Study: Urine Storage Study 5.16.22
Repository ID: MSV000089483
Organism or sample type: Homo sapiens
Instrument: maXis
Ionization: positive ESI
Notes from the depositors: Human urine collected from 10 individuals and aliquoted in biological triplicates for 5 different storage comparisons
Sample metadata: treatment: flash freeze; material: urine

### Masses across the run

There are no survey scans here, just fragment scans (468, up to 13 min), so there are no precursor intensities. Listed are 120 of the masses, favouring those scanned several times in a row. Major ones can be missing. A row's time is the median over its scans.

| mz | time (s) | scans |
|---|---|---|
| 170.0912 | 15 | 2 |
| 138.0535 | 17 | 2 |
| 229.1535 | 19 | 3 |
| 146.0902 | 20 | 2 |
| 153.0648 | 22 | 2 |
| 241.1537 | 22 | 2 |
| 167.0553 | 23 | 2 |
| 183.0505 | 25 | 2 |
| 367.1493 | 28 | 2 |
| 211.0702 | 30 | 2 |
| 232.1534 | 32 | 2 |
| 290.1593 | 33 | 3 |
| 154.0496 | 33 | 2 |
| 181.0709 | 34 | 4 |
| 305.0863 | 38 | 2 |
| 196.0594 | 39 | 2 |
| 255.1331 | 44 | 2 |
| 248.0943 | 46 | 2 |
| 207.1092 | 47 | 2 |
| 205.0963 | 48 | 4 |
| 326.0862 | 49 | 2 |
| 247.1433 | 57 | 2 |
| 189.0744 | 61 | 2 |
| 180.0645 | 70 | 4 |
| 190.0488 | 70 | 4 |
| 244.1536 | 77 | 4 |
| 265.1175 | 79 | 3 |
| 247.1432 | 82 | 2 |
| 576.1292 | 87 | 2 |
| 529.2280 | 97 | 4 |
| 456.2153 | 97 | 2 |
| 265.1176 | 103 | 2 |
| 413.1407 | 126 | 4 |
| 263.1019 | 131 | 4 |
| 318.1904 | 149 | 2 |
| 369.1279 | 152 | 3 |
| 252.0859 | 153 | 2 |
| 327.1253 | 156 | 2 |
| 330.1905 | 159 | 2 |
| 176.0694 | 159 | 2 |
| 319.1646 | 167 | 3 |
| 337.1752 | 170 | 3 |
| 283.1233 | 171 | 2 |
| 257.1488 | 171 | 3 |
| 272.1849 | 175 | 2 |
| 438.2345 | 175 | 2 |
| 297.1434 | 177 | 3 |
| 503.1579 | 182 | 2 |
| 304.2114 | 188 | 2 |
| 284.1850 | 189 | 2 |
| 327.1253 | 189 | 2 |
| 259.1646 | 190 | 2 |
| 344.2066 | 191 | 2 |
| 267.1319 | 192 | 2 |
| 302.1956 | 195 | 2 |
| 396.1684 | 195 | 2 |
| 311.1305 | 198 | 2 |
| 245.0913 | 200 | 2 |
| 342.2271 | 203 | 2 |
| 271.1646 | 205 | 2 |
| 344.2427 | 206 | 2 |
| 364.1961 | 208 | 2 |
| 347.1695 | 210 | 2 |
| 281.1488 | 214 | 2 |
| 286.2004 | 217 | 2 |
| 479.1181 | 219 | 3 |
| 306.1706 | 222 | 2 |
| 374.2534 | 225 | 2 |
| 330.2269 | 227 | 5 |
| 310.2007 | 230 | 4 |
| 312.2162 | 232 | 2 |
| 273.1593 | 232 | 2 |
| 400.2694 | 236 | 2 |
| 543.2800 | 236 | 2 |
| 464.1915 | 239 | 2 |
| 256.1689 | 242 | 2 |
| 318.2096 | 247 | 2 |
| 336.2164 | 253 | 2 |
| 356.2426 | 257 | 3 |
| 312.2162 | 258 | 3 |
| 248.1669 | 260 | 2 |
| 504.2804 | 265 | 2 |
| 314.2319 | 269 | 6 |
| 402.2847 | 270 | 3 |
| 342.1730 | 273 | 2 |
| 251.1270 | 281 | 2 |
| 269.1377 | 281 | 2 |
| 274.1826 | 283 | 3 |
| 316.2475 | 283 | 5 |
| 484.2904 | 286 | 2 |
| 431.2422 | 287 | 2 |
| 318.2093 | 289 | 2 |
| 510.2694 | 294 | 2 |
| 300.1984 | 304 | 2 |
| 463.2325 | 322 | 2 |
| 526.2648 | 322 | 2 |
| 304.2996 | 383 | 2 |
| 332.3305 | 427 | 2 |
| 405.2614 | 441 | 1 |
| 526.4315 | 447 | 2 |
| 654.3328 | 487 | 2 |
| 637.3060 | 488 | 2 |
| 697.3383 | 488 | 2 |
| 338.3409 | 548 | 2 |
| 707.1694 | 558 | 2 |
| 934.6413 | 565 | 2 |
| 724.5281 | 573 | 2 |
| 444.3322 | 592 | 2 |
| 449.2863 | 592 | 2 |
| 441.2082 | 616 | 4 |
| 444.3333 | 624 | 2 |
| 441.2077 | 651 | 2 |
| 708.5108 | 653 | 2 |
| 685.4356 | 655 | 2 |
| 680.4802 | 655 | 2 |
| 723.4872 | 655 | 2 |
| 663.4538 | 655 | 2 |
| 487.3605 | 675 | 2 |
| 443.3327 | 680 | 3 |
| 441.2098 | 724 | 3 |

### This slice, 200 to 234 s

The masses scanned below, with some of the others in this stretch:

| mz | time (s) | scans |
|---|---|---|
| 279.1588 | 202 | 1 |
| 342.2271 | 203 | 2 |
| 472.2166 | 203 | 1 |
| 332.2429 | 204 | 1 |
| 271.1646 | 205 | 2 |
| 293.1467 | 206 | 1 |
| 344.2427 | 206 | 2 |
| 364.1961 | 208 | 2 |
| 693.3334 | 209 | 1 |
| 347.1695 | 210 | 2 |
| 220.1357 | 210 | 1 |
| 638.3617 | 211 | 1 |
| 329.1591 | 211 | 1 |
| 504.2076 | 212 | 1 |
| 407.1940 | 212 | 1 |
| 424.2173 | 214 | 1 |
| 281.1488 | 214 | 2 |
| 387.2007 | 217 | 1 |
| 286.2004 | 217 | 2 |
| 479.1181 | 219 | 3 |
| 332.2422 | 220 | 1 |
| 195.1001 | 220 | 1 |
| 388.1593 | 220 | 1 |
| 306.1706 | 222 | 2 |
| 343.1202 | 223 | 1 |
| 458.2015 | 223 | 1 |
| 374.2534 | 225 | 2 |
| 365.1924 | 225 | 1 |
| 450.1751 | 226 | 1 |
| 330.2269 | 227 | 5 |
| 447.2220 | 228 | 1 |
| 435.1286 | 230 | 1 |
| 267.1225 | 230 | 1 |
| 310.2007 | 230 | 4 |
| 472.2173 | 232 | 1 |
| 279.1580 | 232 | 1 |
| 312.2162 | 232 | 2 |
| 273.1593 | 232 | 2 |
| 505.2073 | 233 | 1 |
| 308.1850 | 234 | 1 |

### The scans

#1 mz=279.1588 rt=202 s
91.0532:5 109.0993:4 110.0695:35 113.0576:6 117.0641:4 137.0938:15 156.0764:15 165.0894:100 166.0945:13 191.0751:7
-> Ion C16H23O4+, likely [M+H]+ of C16H22O4; structure open. A better scan would help confirm this. Confidence 0.81.
Peak formulas, by exact mass: m/z 91.0532 C7H7+ (loss of C9H16O4); m/z 109.0993 C8H13+ (loss of C8H10O4); m/z 165.0894 C10H13O2+ (loss of C6H10O2)
Candidates for C16H22O4 [M+H]+, with the chance of each: 0.26 alpha-Cehc, Cc1c(C)c2c(c(C)c1O)CCC(C)(CCC(=O)O)O2; 0.09 alpha-tocopheronolactone, Cc1c(C)c(O)c(CCC2(C)CCC(=O)O2)c(C)c1O; 0.07 COC(=O)CCC1CCc2c(C)c(O)c(C)c(C)c2O1; 0.06 CC(=O)OCC1(C)CCc2c(C)c(O)c(C)c(C)c2O1; 0.52 not listed

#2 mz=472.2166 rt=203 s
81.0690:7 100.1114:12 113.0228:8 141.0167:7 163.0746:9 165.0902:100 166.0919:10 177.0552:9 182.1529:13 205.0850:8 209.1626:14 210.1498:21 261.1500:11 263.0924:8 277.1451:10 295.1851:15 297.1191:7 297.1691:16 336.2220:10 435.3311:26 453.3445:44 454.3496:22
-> Ion formula probably C22H34NO10+. Confidence 0.53.
Peak formulas, by exact mass: m/z 81.0690 C6H9+; m/z 113.0228 C5H5O3+; m/z 141.0167 C6H5O4+; m/z 163.0746 C10H11O2+; m/z 165.0902 C10H13O2+; m/z 182.1529 C11H20NO+; m/z 205.0850 C12H13O3+; m/z 261.1500 C19H19N+•; m/z 297.1691 C19H23NO2+•
Candidates for C22H30O10 [M+NH4]+, with the chance of each: 0.15 alpha-CEHC glucuronide, Cc1c(C)c2c(c(C)c1OC1OC(C(=O)O)C(O)C(O)C1O)CCC(C)(CCC(=O)O)O2; 0.85 not listed

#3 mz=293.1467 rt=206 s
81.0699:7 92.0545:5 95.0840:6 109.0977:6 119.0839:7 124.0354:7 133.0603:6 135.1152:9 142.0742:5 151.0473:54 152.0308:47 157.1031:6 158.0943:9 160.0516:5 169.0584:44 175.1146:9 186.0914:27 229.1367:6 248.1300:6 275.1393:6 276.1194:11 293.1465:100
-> Losses from the precursor: NH3 to 276.1194. Low-mass fragments fit 169.0584 C7H9N2O3+, 158.0943 C11H12N+, 135.1152 C10H15+, 119.0839 C9H11+, 95.0840 C7H11+, 81.0699 C6H9+. No formula scored well. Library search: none.

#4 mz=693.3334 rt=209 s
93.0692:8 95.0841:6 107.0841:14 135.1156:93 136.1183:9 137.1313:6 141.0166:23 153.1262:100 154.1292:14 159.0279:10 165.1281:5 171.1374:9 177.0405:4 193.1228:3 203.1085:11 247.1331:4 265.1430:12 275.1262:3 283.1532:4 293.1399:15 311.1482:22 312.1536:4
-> Ion formula probably C32H53O16+. Confidence 0.80.
Peak formulas, by exact mass: m/z 93.0692 C7H9+; m/z 95.0841 C7H11+; m/z 107.0841 C8H11+; m/z 135.1156 C10H15+; m/z 137.1313 C10H17+; m/z 141.0166 C6H5O4+; m/z 153.1262 C10H17O+; m/z 159.0279 C6H7O5+

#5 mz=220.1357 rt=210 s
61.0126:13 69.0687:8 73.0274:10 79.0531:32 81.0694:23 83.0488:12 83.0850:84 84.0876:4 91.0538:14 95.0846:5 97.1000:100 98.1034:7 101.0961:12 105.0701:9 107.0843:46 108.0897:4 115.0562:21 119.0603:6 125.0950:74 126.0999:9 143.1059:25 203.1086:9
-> Ion formula probably C10H22NO2S+. This spectrum alone may not be enough to confirm it. Confidence 0.80.
Peak formulas, by exact mass: m/z 69.0687 C5H9+ (loss of C5H13NO2S); m/z 73.0274 C3H5O2+ (loss of C7H17NS); m/z 79.0531 C6H7+; m/z 81.0694 C6H9+; m/z 83.0488 C5H7O+; m/z 83.0850 C6H11+ (loss of C4H11NO2S); m/z 91.0538 C7H7+; m/z 95.0846 C7H11+; m/z 97.1000 C7H13+ (loss of C3H9NO2S); m/z 101.0961 C6H13O+ (loss of C4H9NOS); m/z 107.0843 C8H11+; m/z 115.0562 C6H11S+ (loss of C4H11NO2); m/z 125.0950 C8H13O+; m/z 143.1059 C8H15O2+ (loss of C2H7NS); m/z 203.1086 C10H19O2S+ (loss of NH3)

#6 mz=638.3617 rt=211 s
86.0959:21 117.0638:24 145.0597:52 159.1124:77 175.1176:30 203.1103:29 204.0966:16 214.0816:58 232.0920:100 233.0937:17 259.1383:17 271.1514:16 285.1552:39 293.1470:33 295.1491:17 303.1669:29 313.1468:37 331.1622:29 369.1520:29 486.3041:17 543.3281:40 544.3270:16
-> Low-mass fragments fit 145.0597 C5H9N2O3+, 86.0959 C5H12N+. No formula scored well. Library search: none.

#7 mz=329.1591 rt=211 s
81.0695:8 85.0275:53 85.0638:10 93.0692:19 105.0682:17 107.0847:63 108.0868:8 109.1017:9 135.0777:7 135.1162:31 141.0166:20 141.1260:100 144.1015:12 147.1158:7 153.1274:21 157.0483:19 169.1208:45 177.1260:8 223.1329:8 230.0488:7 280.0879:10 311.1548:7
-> Composition C16H25O7+; not identified further. Confidence 0.98.
Peak formulas, by exact mass: m/z 81.0695 C6H9+; m/z 85.0275 C4H5O2+; m/z 85.0638 C5H9O+; m/z 93.0692 C7H9+; m/z 105.0682 C8H9+; m/z 107.0847 C8H11+; m/z 135.1162 C10H15+ (loss of C6H10O7); m/z 141.0166 C6H5O4+ (loss of C10H20O3); m/z 141.1260 C9H17O+ (loss of C7H8O6); m/z 147.1158 C11H15+ (loss of C5H10O7); m/z 157.0483 C7H9O4+ (loss of C9H16O3); m/z 169.1208 C10H17O2+ (loss of C6H8O5); m/z 177.1260 C12H17O+ (loss of C4H8O6)

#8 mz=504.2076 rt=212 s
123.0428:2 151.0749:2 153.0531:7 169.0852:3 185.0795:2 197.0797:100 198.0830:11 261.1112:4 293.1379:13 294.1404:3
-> Ion C22H34NO12+, likely [M+NH4]+ of C22H30O12; structure open. Confidence 0.98.
Peak formulas, by exact mass: m/z 153.0531 C8H9O3+; m/z 197.0797 C10H13O4+; m/z 293.1379 C19H19NO2+•

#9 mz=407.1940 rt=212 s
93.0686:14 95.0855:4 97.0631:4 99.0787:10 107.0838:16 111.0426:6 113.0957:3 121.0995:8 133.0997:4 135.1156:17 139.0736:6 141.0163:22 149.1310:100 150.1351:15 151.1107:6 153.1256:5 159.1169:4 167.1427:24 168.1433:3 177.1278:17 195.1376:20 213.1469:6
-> Low-mass fragments fit 151.1107 C10H15O+, 149.1310 C11H17+, 135.1156 C10H15+, 121.0995 C9H13+, 107.0838 C8H11+, 93.0686 C7H9+. No formula scored well. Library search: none.

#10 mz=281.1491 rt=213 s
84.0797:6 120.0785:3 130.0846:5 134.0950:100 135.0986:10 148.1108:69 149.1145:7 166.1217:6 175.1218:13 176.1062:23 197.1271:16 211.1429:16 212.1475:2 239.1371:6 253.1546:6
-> Ion C14H21N2O4+, likely [M+H]+ of C14H20N2O4; structure open. Confidence 0.83.
Peak formulas, by exact mass: m/z 84.0797 C5H10N+ (loss of C9H11NO4); m/z 130.0846 C6H12NO2+ (loss of C8H9NO2); m/z 134.0950 C9H12N+ (loss of C5H9NO4); m/z 148.1108 C10H14N+ (loss of C4H7NO4); m/z 166.1217 C10H16NO+ (loss of C4H5NO3); m/z 175.1218 C11H15N2+ (loss of C3H6O4); m/z 176.1062 C11H14NO+ (loss of C3H7NO3); m/z 197.1271 C10H17N2O2+ (loss of C4H4O2); m/z 211.1429 C11H19N2O2+ (loss of C3H2O2); m/z 239.1371 C12H19N2O3+ (loss of C2H2O)
Candidates for C14H20N2O4 [M+H]+, with the chance of each: 0.17 CC(=O)NC(CCCCn1c(C)ccc1C=O)C(=O)O (in silico); 0.83 not listed

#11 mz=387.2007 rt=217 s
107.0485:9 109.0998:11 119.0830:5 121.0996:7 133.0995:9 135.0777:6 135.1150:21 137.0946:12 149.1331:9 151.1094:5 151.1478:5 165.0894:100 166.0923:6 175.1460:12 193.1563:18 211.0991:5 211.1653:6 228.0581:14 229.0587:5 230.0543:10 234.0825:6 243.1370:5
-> Ion formula probably C19H31O8+. This spectrum alone may not be enough to confirm it. Confidence 0.69.
Peak formulas, by exact mass: m/z 107.0485 C7H7O+; m/z 109.0998 C8H13+; m/z 121.0996 C9H13+; m/z 133.0995 C10H13+; m/z 135.1150 C10H15+; m/z 137.0946 C9H13O+; m/z 151.1094 C10H15O+; m/z 165.0894 C10H13O2+; m/z 175.1460 C13H19+; m/z 193.1563 C13H21O+ (loss of C6H10O7)

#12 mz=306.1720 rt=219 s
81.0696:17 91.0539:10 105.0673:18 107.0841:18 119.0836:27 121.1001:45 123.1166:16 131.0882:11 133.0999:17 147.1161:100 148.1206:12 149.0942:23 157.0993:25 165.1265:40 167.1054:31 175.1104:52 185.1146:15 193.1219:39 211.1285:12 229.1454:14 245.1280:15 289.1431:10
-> Ion C14H28NO4S+, likely [M+NH4]+ of C14H24O4S; structure open. Confidence 0.73.
Peak formulas, by exact mass: m/z 81.0696 C6H9+; m/z 91.0539 C7H7+; m/z 107.0841 C8H11+; m/z 119.0836 C9H11+; m/z 121.1001 C9H13+; m/z 123.1166 C9H15+ (loss of C5H13NO4S); m/z 131.0882 C7H15S+ (loss of C7H13NO4); m/z 133.0999 C10H13+; m/z 147.1161 C11H15+; m/z 149.0942 C10H13O+; m/z 157.0993 C12H13+; m/z 165.1265 C11H17O+; m/z 167.1054 C10H15O2+; m/z 175.1104 C12H15O+; m/z 185.1146 C10H17O3+ (loss of C4H11NOS); m/z 289.1431 C14H25O4S+ (loss of NH3)

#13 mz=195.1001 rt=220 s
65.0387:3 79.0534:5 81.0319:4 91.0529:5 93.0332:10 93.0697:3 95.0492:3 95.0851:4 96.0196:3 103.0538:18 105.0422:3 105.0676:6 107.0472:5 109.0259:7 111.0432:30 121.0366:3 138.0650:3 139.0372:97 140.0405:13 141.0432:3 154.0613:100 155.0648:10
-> Composition C11H15O3+; not identified further. Confidence 1.00. Class: Phenols.
Peak formulas, by exact mass: m/z 79.0534 C6H7+ (loss of C5H8O3); m/z 91.0529 C7H7+ (loss of C4H8O3); m/z 93.0332 C6H5O+ (loss of C5H10O2); m/z 103.0538 C8H7+ (loss of C3H8O3); m/z 107.0472 C7H7O+ (loss of C4H8O2); m/z 111.0432 C6H7O2+ (loss of C5H8O); m/z 139.0372 C7H7O3+ (loss of C4H8); m/z 154.0613 C8H10O3+•

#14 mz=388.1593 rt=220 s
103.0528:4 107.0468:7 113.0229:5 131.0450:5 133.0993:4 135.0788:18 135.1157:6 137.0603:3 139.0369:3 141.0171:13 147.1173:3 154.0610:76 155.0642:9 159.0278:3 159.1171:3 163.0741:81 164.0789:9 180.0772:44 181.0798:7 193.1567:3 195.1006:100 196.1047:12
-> Ion C17H26NO9+, likely [M+NH4]+ of C17H22O9; structure open. Confidence 0.98. Class: Organooxygen compounds.
Peak formulas, by exact mass: m/z 113.0229 C5H5O3+; m/z 133.0993 C10H13+; m/z 135.0788 C9H11O+; m/z 135.1157 C10H15+; m/z 141.0171 C6H5O4+; m/z 154.0610 C8H10O3+•; m/z 163.0741 C10H11O2+; m/z 180.0772 C10H12O3+•; m/z 195.1006 C11H15O3+ (loss of C6H11NO6)
Candidates for C17H22O9 [M+NH4]+, with the chance of each: 0.16 C=CCc1cc(OC)c(OC2OC(C(=O)O)C(O)C(O)C2O)c(OC)c1 (in silico); 0.04 C=CCc1cc(OC)c(OC)c(OC2OC(C(=O)O)C(O)C(O)C2O)c1 (in silico); 0.80 not listed

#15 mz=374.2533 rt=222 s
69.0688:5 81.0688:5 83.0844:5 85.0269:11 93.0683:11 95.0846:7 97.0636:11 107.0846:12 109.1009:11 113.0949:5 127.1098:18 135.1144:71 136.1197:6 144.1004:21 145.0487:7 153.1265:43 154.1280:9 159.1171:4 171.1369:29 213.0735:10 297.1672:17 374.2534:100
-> Low-mass fragments fit 171.1369 C10H19O2+, 153.1265 C10H17O+, 144.1004 C7H14NO2+, 109.1009 C8H13+, 107.0846 C8H11+, 95.0846 C7H11+, 93.0683 C7H9+, 85.0269 C4H5O2+, 83.0844 C6H11+, 81.0688 C6H9+, 69.0688 C5H9+. No formula scored well. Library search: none.

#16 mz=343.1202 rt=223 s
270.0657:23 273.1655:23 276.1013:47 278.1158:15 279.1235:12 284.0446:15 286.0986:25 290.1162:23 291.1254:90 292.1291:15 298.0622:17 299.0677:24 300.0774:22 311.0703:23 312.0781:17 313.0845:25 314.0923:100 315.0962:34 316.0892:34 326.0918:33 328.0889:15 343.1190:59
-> Losses from the precursor: NH3 to 326.0918, C3H9N to 284.0446. Candidate ion formulas, none certain: C17H19N4O2S+, score 0.13. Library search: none.

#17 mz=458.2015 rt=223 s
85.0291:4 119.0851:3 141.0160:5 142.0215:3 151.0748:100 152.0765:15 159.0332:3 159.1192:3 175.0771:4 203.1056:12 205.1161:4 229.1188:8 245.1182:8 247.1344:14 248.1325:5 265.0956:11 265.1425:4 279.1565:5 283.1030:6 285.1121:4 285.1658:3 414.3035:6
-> Ion C21H32NO10+, likely [M+NH4]+ of C21H28O10; structure open. A better scan would help confirm this. Confidence 0.90.
Peak formulas, by exact mass: m/z 141.0160 C6H5O4+; m/z 151.0748 C9H11O2+; m/z 203.1056 C13H15O2+; m/z 247.1344 C18H17N+•; m/z 279.1565 C16H23O4+ (loss of C5H9NO6)
Candidates for C21H28O10 [M+NH4]+, with the chance of each: 0.13 gamma-CEHC glucuronide, Cc1c(OC2OC(C(=O)O)C(O)C(O)C2O)cc2c(c1C)OC(C)(CCC(=O)O)CC2; 0.87 not listed

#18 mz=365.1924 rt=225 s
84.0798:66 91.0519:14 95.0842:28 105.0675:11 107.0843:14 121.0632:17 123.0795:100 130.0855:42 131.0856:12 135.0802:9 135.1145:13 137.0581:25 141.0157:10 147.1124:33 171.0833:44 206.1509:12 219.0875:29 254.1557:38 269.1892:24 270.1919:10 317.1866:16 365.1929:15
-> Ion formula probably C16H33N2O3S2+. Confidence 0.58.
Peak formulas, by exact mass: m/z 84.0798 C5H10N+; m/z 95.0842 C7H11+; m/z 107.0843 C8H11+; m/z 121.0632 C8H9O+; m/z 123.0795 C8H11O+; m/z 130.0855 C6H12NO2+; m/z 135.0802 C9H11O+; m/z 137.0581 C8H9O2+; m/z 147.1124 C6H15N2O2+; m/z 254.1557 C14H24NOS+; m/z 317.1866 C15H29N2O3S+ (loss of CH4S); m/z 365.1929 precursor
Candidates for C16H32N2O3S2 [M+H]+, with the chance of each: 0.12 CSCCC(CCCCC(=O)NCCCCC(N)C(=O)O)SC (in silico); 0.88 not listed

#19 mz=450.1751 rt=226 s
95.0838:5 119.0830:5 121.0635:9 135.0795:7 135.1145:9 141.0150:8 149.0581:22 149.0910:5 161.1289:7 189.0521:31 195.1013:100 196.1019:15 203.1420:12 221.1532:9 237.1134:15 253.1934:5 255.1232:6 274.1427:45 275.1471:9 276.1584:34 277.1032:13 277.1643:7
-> Composition C22H28NO9+; not identified further. A better scan would help confirm this.

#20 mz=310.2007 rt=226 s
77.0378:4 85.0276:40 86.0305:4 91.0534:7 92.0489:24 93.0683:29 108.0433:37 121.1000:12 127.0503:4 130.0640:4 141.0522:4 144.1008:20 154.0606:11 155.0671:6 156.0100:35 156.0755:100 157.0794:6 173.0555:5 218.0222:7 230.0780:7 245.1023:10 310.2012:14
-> Composition C17H28NO4+; not identified further. Confidence 0.99. Class: Fatty Acyls.
Peak formulas, by exact mass: m/z 85.0276 C4H5O2+; m/z 91.0534 C7H7+; m/z 92.0489 C6H6N+; m/z 93.0683 C7H9+; m/z 108.0433 C6H6NO+; m/z 121.1000 C9H13+ (loss of C8H15NO4); m/z 130.0640 C9H8N+; m/z 144.1008 C7H14NO2+ (loss of C10H14O2); m/z 154.0606 C8H10O3+•; m/z 310.2012 precursor

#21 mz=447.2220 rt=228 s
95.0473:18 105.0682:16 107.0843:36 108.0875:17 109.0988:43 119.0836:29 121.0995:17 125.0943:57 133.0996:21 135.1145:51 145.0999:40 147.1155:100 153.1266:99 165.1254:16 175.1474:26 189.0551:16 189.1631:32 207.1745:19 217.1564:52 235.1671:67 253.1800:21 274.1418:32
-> Composition C21H35O10+; not identified further. Confidence 0.92.
Peak formulas, by exact mass: m/z 95.0473 C6H7O+; m/z 105.0682 C8H9+; m/z 107.0843 C8H11+; m/z 119.0836 C9H11+; m/z 121.0995 C9H13+; m/z 125.0943 C8H13O+; m/z 133.0996 C10H13+; m/z 145.0999 C11H13+; m/z 147.1155 C11H15+; m/z 153.1266 C10H17O+; m/z 165.1254 C11H17O+; m/z 175.1474 C13H19+; m/z 217.1564 C15H21O+; m/z 235.1671 C15H23O2+

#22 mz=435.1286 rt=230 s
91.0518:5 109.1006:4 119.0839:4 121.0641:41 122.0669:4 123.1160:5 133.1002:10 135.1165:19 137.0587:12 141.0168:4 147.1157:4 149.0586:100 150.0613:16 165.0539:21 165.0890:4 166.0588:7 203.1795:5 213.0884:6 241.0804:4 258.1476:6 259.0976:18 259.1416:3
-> Ion C21H23O10+, likely [M+H]+ of C21H22O10; structure open. Confidence 0.86.
Peak formulas, by exact mass: m/z 109.1006 C8H13+; m/z 119.0839 C9H11+; m/z 121.0641 C8H9O+; m/z 123.1160 C9H15+; m/z 133.1002 C10H13+; m/z 135.1165 C10H15+; m/z 137.0587 C8H9O2+; m/z 141.0168 C6H5O4+; m/z 149.0586 C9H9O2+; m/z 165.0539 C9H9O3+; m/z 165.0890 C10H13O2+; m/z 213.0884 C14H13O2+
Candidates for C21H22O10 [M+H]+, with the chance of each: 0.33 CC(C(=O)c1ccc(OC2OC(C(=O)O)C(O)C(O)C2O)cc1O)c1ccc(O)cc1; 0.67 not listed

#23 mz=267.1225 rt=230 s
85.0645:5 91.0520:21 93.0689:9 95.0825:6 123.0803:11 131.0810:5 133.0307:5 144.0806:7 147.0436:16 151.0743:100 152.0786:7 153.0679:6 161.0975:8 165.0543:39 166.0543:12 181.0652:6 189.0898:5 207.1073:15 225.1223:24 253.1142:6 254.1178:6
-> Ion formula probably C14H19O5+. A better scan would help confirm this. Confidence 0.70.
Peak formulas, by exact mass: m/z 85.0645 C5H9O+ (loss of C9H10O4); m/z 93.0689 C7H9+ (loss of C7H10O5); m/z 123.0803 C8H11O+ (loss of C6H8O4); m/z 147.0436 C9H7O2+ (loss of C5H12O3); m/z 151.0743 C9H11O2+ (loss of C5H8O3); m/z 153.0679 C12H9+; m/z 189.0898 C12H13O2+ (loss of C2H6O3)

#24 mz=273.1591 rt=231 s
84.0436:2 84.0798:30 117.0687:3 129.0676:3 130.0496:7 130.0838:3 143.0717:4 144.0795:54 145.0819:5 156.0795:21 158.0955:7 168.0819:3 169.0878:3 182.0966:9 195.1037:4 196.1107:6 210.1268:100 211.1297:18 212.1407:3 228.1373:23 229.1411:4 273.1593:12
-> Ion C16H21N2O2+, likely [M+H]+ of C16H20N2O2; structure open. Confidence 0.85. Class: Carboxylic acids and derivatives. A better scan would help confirm this.
Peak formulas, by exact mass: m/z 84.0798 C5H10N+ (loss of C11H11NO2); m/z 144.0795 C10H10N+ (loss of C6H11NO2); m/z 156.0795 C11H10N+ (loss of C5H11NO2); m/z 158.0955 C11H12N+ (loss of C5H9NO2); m/z 196.1107 C14H14N+ (loss of C2H7NO2); m/z 210.1268 C15H16N+ (loss of CH5NO2); m/z 228.1373 C15H18NO+ (loss of CH3NO); m/z 273.1593 precursor

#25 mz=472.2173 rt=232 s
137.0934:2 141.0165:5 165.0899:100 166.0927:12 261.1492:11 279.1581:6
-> [M+NH4]+ of C22H30O10; probably alpha-CEHC glucuronide, Cc1c(C)c2c(c(C)c1OC1OC(C(=O)O)C(O)C(O)C1O)CCC(C)(CCC(=O)O)O2 or a near isomer. Confidence 0.86. Class: Organooxygen compounds.
Peak formulas, by exact mass: m/z 141.0165 C6H5O4+; m/z 165.0899 C10H13O2+; m/z 261.1492 C19H19N+•
Candidates for C22H30O10 [M+NH4]+, with the chance of each: 0.36 alpha-CEHC glucuronide, Cc1c(C)c2c(c(C)c1OC1OC(C(=O)O)C(O)C(O)C1O)CCC(C)(CCC(=O)O)O2; 0.64 not listed

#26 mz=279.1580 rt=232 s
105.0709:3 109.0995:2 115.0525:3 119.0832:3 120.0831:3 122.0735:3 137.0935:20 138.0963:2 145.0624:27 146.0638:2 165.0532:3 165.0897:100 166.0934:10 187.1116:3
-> Candidate ion formulas, none certain: C16H23O4+, score 0.39. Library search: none.

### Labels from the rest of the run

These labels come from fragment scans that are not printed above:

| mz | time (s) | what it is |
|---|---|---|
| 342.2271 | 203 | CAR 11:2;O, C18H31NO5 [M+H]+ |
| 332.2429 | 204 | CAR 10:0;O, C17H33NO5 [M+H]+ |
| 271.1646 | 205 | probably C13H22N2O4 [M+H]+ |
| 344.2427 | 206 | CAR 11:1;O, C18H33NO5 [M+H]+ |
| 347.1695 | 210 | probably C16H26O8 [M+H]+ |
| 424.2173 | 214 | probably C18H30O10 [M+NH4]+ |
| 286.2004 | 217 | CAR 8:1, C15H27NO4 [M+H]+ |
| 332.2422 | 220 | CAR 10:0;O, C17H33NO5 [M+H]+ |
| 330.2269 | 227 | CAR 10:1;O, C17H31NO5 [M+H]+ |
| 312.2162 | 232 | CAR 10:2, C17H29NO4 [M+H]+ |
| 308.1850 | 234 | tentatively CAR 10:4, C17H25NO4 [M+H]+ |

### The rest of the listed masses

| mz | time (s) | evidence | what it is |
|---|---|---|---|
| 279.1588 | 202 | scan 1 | probably C16H22O4 [M+H]+ |
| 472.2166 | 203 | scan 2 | tentatively C22H34NO10+ |
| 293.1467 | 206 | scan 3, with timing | probably [M+Na]+ of the molecule that gives 271.1646 (C13H22N2O4) |
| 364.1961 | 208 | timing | probably [M+NH4]+ of the molecule that gives 347.1695 (C16H26O8) |
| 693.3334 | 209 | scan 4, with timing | probably [2M+H]+ of the molecule that gives 347.1695 (C16H26O8) |
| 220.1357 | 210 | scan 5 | tentatively C10H22NO2S+ |
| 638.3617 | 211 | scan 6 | unassigned |
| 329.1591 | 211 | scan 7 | C16H25O7+ |
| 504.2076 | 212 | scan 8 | probably C22H30O12 [M+NH4]+ |
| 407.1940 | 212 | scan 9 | unassigned |
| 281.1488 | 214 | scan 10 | probably C14H20N2O4 [M+H]+ |
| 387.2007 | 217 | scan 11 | tentatively C19H31O8+ |
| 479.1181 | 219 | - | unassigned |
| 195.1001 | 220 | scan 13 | C11H15O3+ |
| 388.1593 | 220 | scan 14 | probably C17H22O9 [M+NH4]+ |
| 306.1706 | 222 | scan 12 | probably C14H24O4S [M+NH4]+ |
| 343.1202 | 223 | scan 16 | unassigned |
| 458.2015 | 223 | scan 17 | probably C21H28O10 [M+NH4]+ |
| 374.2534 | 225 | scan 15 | unassigned |
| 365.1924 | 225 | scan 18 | tentatively C16H33N2O3S2+ |
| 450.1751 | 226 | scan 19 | probably C22H28NO9+ |
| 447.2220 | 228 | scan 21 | C21H35O10+ |
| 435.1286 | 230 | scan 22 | probably C21H22O10 [M+H]+ |
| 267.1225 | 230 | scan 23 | tentatively C14H19O5+ |
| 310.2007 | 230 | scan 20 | C17H28NO4+ |
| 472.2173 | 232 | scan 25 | likely alpha-CEHC glucuronide or an isomer, C22H30O10 [M+NH4]+ |
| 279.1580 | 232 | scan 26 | unassigned |
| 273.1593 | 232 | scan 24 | probably C16H20N2O2 [M+H]+ |
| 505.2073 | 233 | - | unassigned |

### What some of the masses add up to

- At 205 s, 2 masses probably come from one molecule, C13H22N2O4: 271.1646 [M+H]+ and 293.1467 [M+Na]+.
- At 210 s, 3 masses probably come from one molecule, C16H26O8: 347.1695 [M+H]+, 364.1961 [M+NH4]+ and 693.3334 [2M+H]+.